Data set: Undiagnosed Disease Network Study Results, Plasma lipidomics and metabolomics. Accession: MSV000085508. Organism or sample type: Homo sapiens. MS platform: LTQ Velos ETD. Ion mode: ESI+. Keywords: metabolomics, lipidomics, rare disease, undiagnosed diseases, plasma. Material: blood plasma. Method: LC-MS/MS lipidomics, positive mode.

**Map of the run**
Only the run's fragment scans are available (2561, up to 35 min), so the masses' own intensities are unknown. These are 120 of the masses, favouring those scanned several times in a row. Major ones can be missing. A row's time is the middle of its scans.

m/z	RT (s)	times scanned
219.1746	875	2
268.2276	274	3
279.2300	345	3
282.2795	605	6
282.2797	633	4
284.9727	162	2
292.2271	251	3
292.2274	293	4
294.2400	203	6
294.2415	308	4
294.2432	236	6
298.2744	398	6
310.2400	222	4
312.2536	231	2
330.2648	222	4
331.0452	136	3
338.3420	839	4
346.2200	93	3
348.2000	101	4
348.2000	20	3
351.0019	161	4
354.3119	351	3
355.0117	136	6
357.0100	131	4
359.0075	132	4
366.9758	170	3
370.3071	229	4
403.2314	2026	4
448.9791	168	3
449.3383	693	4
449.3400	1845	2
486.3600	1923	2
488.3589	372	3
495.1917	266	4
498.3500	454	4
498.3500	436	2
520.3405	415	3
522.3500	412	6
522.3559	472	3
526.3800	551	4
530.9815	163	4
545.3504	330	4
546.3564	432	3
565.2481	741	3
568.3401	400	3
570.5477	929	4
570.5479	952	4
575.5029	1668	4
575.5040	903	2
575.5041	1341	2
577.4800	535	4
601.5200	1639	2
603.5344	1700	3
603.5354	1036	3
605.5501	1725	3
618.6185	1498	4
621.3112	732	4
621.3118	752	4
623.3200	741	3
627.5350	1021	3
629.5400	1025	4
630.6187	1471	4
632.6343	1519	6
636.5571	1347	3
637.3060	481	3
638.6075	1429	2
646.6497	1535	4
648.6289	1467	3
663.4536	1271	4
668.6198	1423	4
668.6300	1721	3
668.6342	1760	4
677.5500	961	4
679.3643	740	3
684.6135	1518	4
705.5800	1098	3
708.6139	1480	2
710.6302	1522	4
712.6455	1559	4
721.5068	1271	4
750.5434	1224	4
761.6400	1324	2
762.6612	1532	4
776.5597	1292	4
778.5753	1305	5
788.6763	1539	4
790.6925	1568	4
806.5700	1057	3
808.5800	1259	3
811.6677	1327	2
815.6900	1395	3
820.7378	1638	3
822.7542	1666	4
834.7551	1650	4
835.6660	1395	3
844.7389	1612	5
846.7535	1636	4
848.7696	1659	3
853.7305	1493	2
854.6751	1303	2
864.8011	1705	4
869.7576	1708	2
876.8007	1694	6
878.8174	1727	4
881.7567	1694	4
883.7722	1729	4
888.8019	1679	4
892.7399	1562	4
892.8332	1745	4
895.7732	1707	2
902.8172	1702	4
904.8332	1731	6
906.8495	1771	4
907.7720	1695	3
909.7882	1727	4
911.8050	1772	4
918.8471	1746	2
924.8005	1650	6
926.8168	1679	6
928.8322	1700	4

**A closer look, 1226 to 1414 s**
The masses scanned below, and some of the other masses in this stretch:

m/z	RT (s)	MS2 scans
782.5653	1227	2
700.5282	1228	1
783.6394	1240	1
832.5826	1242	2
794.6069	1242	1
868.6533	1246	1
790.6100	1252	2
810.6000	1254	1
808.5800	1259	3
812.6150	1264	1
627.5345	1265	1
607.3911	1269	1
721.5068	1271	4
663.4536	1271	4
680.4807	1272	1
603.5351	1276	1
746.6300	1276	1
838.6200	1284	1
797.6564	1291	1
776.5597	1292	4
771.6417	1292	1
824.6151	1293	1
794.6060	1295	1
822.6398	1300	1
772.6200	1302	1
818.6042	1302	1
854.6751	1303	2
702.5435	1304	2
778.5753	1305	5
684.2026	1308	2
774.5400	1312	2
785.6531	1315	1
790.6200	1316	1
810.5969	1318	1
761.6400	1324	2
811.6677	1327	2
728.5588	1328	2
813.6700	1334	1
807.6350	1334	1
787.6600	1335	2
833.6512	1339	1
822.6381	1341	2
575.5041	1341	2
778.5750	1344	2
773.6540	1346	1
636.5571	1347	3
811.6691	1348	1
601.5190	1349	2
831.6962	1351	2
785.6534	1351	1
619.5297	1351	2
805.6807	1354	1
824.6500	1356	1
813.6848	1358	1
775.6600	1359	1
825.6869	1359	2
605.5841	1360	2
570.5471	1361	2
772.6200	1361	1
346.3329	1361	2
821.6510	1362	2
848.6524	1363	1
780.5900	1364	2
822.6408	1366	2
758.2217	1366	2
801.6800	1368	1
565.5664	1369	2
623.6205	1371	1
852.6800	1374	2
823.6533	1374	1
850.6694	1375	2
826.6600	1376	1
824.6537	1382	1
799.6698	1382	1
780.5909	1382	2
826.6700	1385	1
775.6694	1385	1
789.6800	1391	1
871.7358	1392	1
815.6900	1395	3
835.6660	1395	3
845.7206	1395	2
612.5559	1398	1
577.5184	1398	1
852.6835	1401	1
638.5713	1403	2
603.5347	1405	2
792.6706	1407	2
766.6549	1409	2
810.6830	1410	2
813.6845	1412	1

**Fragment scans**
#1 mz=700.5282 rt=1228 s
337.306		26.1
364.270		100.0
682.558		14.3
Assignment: Composition C39H75NO7P+; not identified further. This scan alone may not settle the call.

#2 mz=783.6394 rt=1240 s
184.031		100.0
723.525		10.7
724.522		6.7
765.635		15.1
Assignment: Tentative composition C45H88N2O6P+. This scan alone may not settle the call. Estimated probability 0.66.

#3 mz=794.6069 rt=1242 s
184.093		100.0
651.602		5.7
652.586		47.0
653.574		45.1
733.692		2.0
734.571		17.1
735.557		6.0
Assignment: Tentative composition C46H85NO7P+.

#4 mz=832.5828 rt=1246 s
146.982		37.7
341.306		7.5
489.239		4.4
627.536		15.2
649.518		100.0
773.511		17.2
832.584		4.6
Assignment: A weak lead: PC 38:4, C46H84NO8P, [M+Na]+. Estimated probability 0.50.
Fragment ions:
  m/z 832.584 C46H84NNaO8P+ (precursor)
  m/z 773.511 C43H75NaO8P+ (loss of C3H9N)
  m/z 627.536 C41H71O4+
  m/z 489.239 C25H39NaO6P+
  m/z 341.306 C21H41O3+
  m/z 146.982 C2H5NaO4P+

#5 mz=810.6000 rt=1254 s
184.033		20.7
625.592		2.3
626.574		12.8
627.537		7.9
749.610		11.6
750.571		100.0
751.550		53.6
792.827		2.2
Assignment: Tentative composition C46H85NO8P+.

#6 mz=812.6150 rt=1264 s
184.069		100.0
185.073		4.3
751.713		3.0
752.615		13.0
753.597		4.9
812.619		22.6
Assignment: Tentative composition C46H87NO8P+.

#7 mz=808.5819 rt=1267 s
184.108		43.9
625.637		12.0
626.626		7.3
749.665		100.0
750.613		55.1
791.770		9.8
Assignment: Tentative composition C44H84NNaO8P+. This scan alone may not settle the call. Much of the strong signal is not assigned to this ion.

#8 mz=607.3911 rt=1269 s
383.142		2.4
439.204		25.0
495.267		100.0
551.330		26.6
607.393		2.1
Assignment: C38H56O4P+; most likely C38H55O4P as [M+H]+. No structure assigned. Estimated probability 0.88.
Possible structures for C38H55O4P [M+H]+ (probability):
  CC(C)(C)c1ccc(OP(=O)(Oc2ccc(C(C)(C)C)cc2C(C)(C)C)Oc2ccc(C(C)(C)C)cc2C(C)(C)C)cc1 (in silico) 0.16
  (2-tert-butylphenyl) bis(2,4-ditert-butylphenyl) phosphate, CC(C)(C)c1ccc(OP(=O)(Oc2ccccc2C(C)(C)C)Oc2ccc(C(C)(C)C)cc2C(C)(C)C)c(C(C)(C)C)c1 0.04
  none of these 0.80
Fragment ions:
  m/z 607.393 C38H56O4P+ (precursor)
  m/z 551.330 C34H48O4P+ (loss of C4H8)
  m/z 495.267 C30H40O4P+
  m/z 439.204 C26H32O4P+

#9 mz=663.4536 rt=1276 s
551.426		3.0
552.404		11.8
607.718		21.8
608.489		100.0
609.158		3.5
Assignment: Composition C42H64O4P+; not identified further. This scan alone may not settle the call. Much of the strong signal is not assigned to this ion.

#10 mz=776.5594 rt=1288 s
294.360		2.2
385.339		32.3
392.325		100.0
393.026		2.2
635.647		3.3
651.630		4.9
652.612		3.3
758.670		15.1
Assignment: Composition C45H79NO7P+; not identified further. This scan alone may not settle the call.

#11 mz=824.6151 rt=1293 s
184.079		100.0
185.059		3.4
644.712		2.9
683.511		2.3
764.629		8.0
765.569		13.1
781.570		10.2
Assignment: Tentative composition C47H87NO8P+. Much of the strong signal is not assigned to this ion.

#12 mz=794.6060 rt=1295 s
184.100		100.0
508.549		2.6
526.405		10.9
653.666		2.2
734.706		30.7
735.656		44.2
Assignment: Tentative composition C46H85NO7P+. This scan alone may not settle the call.

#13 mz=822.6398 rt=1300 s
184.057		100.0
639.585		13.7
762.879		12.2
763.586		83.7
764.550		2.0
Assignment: Tentative composition C48H89NO7P+. This scan alone may not settle the call.

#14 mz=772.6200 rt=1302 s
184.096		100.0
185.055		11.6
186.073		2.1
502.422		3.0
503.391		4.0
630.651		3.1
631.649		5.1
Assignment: Tentative composition C44H87NO7P+. This scan alone may not settle the call. Estimated probability 0.70.
Fragment ions:
  m/z 184.096 C9H14NO3+

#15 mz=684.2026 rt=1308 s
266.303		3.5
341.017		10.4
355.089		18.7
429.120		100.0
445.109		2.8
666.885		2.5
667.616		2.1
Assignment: Likely siloxane background ion. This scan alone may not settle the call. Estimated probability 0.93.

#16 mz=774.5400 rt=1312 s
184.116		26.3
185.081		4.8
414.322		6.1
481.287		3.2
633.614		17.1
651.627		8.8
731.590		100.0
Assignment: Composition C43H78NNaO7P+; not identified further. This ion alone may not settle the call. Much of the strong signal is not assigned to this ion.

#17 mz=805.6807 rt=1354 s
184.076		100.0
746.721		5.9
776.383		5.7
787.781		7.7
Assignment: Tentative composition C45H94N2O7P+. Estimated probability 0.68.
Fragment ions:
  m/z 184.076 C12H10NO+

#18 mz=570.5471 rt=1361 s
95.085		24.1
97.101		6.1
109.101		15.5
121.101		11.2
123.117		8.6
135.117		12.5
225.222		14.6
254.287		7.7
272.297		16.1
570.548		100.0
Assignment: Low-mass fragments fit 135.117 C10H15+, 123.117 C9H15+, 121.101 C9H13+, 109.101 C8H13+, 97.101 C7H13+, 95.085 C7H11+. Formula: undetermined. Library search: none.

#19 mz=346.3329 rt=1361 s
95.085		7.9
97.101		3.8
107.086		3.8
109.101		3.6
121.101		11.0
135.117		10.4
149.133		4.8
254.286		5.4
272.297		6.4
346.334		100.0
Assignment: Low-mass fragments fit 135.117 C10H15+, 121.101 C9H13+, 109.101 C8H13+, 107.086 C8H11+, 97.101 C7H13+, 95.085 C7H11+. Ranked ion formulas (unconfirmed): C20H44NO3+, score 0.22. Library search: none.

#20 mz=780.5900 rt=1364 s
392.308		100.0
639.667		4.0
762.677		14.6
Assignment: A weak lead: PE 40:3, C45H84NO8P, [M+H-H2O]+. Estimated probability 0.68.

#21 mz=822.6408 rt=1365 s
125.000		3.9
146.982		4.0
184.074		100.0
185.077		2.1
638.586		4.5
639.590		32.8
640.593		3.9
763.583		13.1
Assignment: A weak lead: PC O-40:5, C48H88NO7P, [M+H]+. Estimated probability 0.56.
Fragment ions:
  m/z 639.590 C47H75+
  m/z 638.586 C43H76NO2+
  m/z 184.074 C5H15NO4P+

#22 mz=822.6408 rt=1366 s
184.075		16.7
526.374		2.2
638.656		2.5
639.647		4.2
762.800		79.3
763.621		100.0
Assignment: Tentative composition C48H89NO7P+. This scan alone may not settle the call.

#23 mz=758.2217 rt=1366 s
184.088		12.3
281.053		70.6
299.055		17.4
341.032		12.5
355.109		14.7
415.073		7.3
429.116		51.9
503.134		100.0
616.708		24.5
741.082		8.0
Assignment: Likely siloxane background ion. This scan alone may not settle the call. Estimated probability 0.93.

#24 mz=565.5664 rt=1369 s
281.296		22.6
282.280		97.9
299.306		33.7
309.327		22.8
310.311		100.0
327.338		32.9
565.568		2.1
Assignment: Likely N-[2-(hexadecanoylamino)ethyl]octadecanamide, CCCCCCCCCCCCCCCCCC(=O)NCCNC(=O)CCCCCCCCCCCCCCC or a close isomer (C36H72N2O2, [M+H]+). Estimated probability 0.73.
Fragment ions:
  m/z 565.568 C36H73N2O2+ (precursor)
  m/z 327.338 C20H43N2O+
  m/z 310.311 C20H40NO+
  m/z 309.327 C20H41N2+
  m/z 299.306 C18H39N2O+
  m/z 282.280 C18H36NO+
  m/z 281.296 C18H37N2+

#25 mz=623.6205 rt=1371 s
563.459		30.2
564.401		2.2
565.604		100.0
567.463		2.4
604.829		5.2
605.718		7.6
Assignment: Likely inorganic or metal-containing ion. This scan alone may not settle the call. Estimated probability 0.78.

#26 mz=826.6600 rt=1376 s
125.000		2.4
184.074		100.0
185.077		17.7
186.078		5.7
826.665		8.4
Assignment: Probably PC O-40:4, C48H90NO7P, as [M+H]+. What was isolated is the M+2 isotope of that ion. Estimated probability 0.85.

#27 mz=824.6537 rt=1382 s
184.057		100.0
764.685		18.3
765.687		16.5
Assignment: Tentative composition C48H91NO7P+. This scan alone may not settle the call.

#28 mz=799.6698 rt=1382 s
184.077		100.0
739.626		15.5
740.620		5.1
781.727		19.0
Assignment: C46H92N2O6P+; most likely C46H91N2O6P as [M+H]+. No structure assigned. This scan alone may not settle the call. Estimated probability 0.75.
Fragment ions:
  m/z 184.077 C12H10NO+

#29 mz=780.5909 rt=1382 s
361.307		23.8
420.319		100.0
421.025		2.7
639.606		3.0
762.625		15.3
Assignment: Tentative composition C45H83NO7P+.

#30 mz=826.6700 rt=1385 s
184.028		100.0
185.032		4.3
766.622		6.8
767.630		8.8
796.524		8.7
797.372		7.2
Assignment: Tentative composition C48H93NO7P+. This scan alone may not settle the call. Estimated probability 0.79.
Fragment ions:
  m/z 767.630 C46H88O6P+ (loss of C2H5NO)
  m/z 184.028 C8H9O3P+•

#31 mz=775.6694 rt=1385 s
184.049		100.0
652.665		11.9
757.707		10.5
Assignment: Tentative composition C44H92N2O6P+. This scan alone may not settle the call. Estimated probability 0.70.

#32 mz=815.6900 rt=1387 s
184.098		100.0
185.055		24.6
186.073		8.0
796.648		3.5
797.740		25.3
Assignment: A weak lead: SM 42:2;O2, C47H93N2O6P, [M+H]+. What was isolated is the M+2 isotope of that ion. Estimated probability 0.51.

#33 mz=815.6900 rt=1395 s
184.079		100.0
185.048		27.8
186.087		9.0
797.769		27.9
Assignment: Tentative composition C47H94N2O6P+. What was isolated is the M+2 isotope of that ion.

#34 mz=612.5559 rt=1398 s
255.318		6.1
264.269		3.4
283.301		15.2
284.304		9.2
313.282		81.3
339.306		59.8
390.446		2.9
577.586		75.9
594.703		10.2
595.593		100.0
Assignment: Tentative composition C37H74NO5+. This scan alone may not settle the call. Much of the strong signal is not assigned to this ion.

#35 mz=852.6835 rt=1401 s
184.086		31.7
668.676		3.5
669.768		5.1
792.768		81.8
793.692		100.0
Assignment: Tentative composition C50H95NO7P+. This scan alone may not settle the call.

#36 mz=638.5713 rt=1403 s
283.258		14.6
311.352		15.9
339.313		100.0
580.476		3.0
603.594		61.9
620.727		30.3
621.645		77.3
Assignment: Tentative composition C39H76NO5+. This scan alone may not settle the call. Much of the strong signal is not assigned to this ion.

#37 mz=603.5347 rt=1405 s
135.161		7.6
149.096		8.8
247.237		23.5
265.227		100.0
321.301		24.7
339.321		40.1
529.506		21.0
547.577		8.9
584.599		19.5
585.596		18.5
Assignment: Tentative composition C39H71O4+.

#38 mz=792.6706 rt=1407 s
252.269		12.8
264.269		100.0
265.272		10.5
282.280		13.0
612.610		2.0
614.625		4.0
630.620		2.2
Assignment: Probably HexCer 42:2;O2, C48H91NO8, as [M+H-H2O]+. Estimated probability 0.82.
Fragment ions:
  m/z 614.625 C42H80NO+
  m/z 282.280 C18H36NO+
  m/z 264.269 C18H34N+
  m/z 252.269 C17H34N+

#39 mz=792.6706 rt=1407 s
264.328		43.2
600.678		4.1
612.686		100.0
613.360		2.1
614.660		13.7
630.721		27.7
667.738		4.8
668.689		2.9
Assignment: Composition C48H90NO7+; not identified further. This scan alone may not settle the call. Much of the strong signal is not assigned to this ion.

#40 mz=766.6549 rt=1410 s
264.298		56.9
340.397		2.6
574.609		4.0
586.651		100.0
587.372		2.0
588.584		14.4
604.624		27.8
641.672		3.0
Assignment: Composition C46H88NO7+; not identified further. This scan alone may not settle the call.

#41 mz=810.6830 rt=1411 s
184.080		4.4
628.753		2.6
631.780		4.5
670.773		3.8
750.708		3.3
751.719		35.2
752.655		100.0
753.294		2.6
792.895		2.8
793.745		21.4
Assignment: Tentative composition C48H92NO8+. This scan alone may not settle the call. Estimated probability 0.78.

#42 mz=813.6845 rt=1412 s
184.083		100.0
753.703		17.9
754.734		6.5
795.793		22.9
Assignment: Tentative composition C47H94N2O6P+.

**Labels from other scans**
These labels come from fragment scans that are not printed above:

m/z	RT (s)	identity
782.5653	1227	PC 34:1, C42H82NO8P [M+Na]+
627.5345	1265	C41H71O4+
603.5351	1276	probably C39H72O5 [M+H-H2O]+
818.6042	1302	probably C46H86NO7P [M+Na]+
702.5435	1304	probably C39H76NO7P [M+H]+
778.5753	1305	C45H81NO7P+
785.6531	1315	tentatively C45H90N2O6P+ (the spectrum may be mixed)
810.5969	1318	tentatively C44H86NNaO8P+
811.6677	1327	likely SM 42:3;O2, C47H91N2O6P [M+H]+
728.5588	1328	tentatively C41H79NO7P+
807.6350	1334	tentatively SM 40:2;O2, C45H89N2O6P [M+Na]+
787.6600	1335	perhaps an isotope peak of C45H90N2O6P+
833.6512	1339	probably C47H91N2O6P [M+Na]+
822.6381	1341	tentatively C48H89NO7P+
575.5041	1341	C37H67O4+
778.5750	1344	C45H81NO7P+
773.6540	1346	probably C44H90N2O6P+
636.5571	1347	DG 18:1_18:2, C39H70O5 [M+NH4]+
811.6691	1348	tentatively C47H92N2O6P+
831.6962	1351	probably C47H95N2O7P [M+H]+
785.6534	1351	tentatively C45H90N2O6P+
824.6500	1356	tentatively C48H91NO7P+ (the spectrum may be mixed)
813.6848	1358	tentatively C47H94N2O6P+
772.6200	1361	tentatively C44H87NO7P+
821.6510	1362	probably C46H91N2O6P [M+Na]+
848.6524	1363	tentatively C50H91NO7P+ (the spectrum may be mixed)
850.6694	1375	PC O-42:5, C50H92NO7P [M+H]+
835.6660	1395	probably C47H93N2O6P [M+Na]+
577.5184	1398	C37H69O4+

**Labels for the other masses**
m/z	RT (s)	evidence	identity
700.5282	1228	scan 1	probably C39H75NO7P+
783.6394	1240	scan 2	tentatively C45H88N2O6P+
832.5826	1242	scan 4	tentatively PC 38:4, C46H84NO8P [M+Na]+
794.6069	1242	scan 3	tentatively C46H85NO7P+
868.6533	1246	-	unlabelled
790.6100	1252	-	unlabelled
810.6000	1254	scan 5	tentatively C46H85NO8P+
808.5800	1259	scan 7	tentatively C44H84NNaO8P+ (the spectrum may be mixed)
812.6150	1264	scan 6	tentatively C46H87NO8P+
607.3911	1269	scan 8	probably C38H55O4P [M+H]+
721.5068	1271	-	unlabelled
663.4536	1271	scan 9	probably C42H64O4P+ (the spectrum may be mixed)
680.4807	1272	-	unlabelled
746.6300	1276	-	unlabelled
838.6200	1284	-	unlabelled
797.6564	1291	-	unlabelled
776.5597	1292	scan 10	probably C45H79NO7P+
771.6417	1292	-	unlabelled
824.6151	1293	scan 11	tentatively C47H87NO8P+ (the spectrum may be mixed)
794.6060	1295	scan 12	tentatively C46H85NO7P+
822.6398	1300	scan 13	tentatively C48H89NO7P+
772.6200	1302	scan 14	tentatively C44H87NO7P+
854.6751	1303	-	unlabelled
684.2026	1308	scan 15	probably a siloxane background ion
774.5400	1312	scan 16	probably C43H78NNaO7P+ (the spectrum may be mixed)
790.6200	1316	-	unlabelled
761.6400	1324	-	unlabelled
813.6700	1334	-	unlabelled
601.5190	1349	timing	probably [M+H-H2O]+ of the molecule that gives 636.5571 (DG 18:1_18:2)
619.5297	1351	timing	probably [M+H]+ of the molecule that gives 636.5571 (DG 18:1_18:2)
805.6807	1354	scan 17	tentatively C45H94N2O7P+
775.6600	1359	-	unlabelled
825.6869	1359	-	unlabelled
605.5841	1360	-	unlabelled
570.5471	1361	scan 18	unlabelled
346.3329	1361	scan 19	unlabelled
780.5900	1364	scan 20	tentatively PE 40:3, C45H84NO8P [M+H-H2O]+
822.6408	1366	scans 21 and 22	tentatively PC O-40:5, C48H88NO7P [M+H]+
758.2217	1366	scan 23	probably a siloxane background ion
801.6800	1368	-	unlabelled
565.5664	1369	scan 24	likely N-[2-(hexadecanoylamino)ethyl]octadecanamide or an isomer, C36H72N2O2 [M+H]+, usually a lab contaminant
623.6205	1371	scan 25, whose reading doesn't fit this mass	unlabelled
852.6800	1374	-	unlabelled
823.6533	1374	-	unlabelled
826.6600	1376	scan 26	perhaps an isotope peak of C48H91NO7P+
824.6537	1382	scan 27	tentatively C48H91NO7P+
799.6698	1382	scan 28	probably C46H91N2O6P [M+H]+
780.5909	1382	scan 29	tentatively C45H83NO7P+
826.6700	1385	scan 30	tentatively C48H93NO7P+
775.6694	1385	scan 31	tentatively C44H92N2O6P+
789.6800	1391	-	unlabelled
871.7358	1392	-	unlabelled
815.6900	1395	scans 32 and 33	perhaps an isotope peak of C47H94N2O6P+
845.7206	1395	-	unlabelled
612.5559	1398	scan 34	tentatively C37H74NO5+ (the spectrum may be mixed)
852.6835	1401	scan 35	tentatively C50H95NO7P+
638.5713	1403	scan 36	tentatively C39H76NO5+ (the spectrum may be mixed)
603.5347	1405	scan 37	tentatively C39H71O4+
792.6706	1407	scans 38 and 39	likely HexCer 42:2;O2, C48H91NO8 [M+H-H2O]+
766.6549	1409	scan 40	probably C46H88NO7+
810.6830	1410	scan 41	tentatively C48H92NO8+
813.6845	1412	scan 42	tentatively C47H94N2O6P+

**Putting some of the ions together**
- At 1347 s, 3 masses probably come from one molecule, DG 18:1_18:2 (C39H70O5): 636.5571 [M+NH4]+, 619.5297 [M+H]+ and 601.5190 [M+H-H2O]+.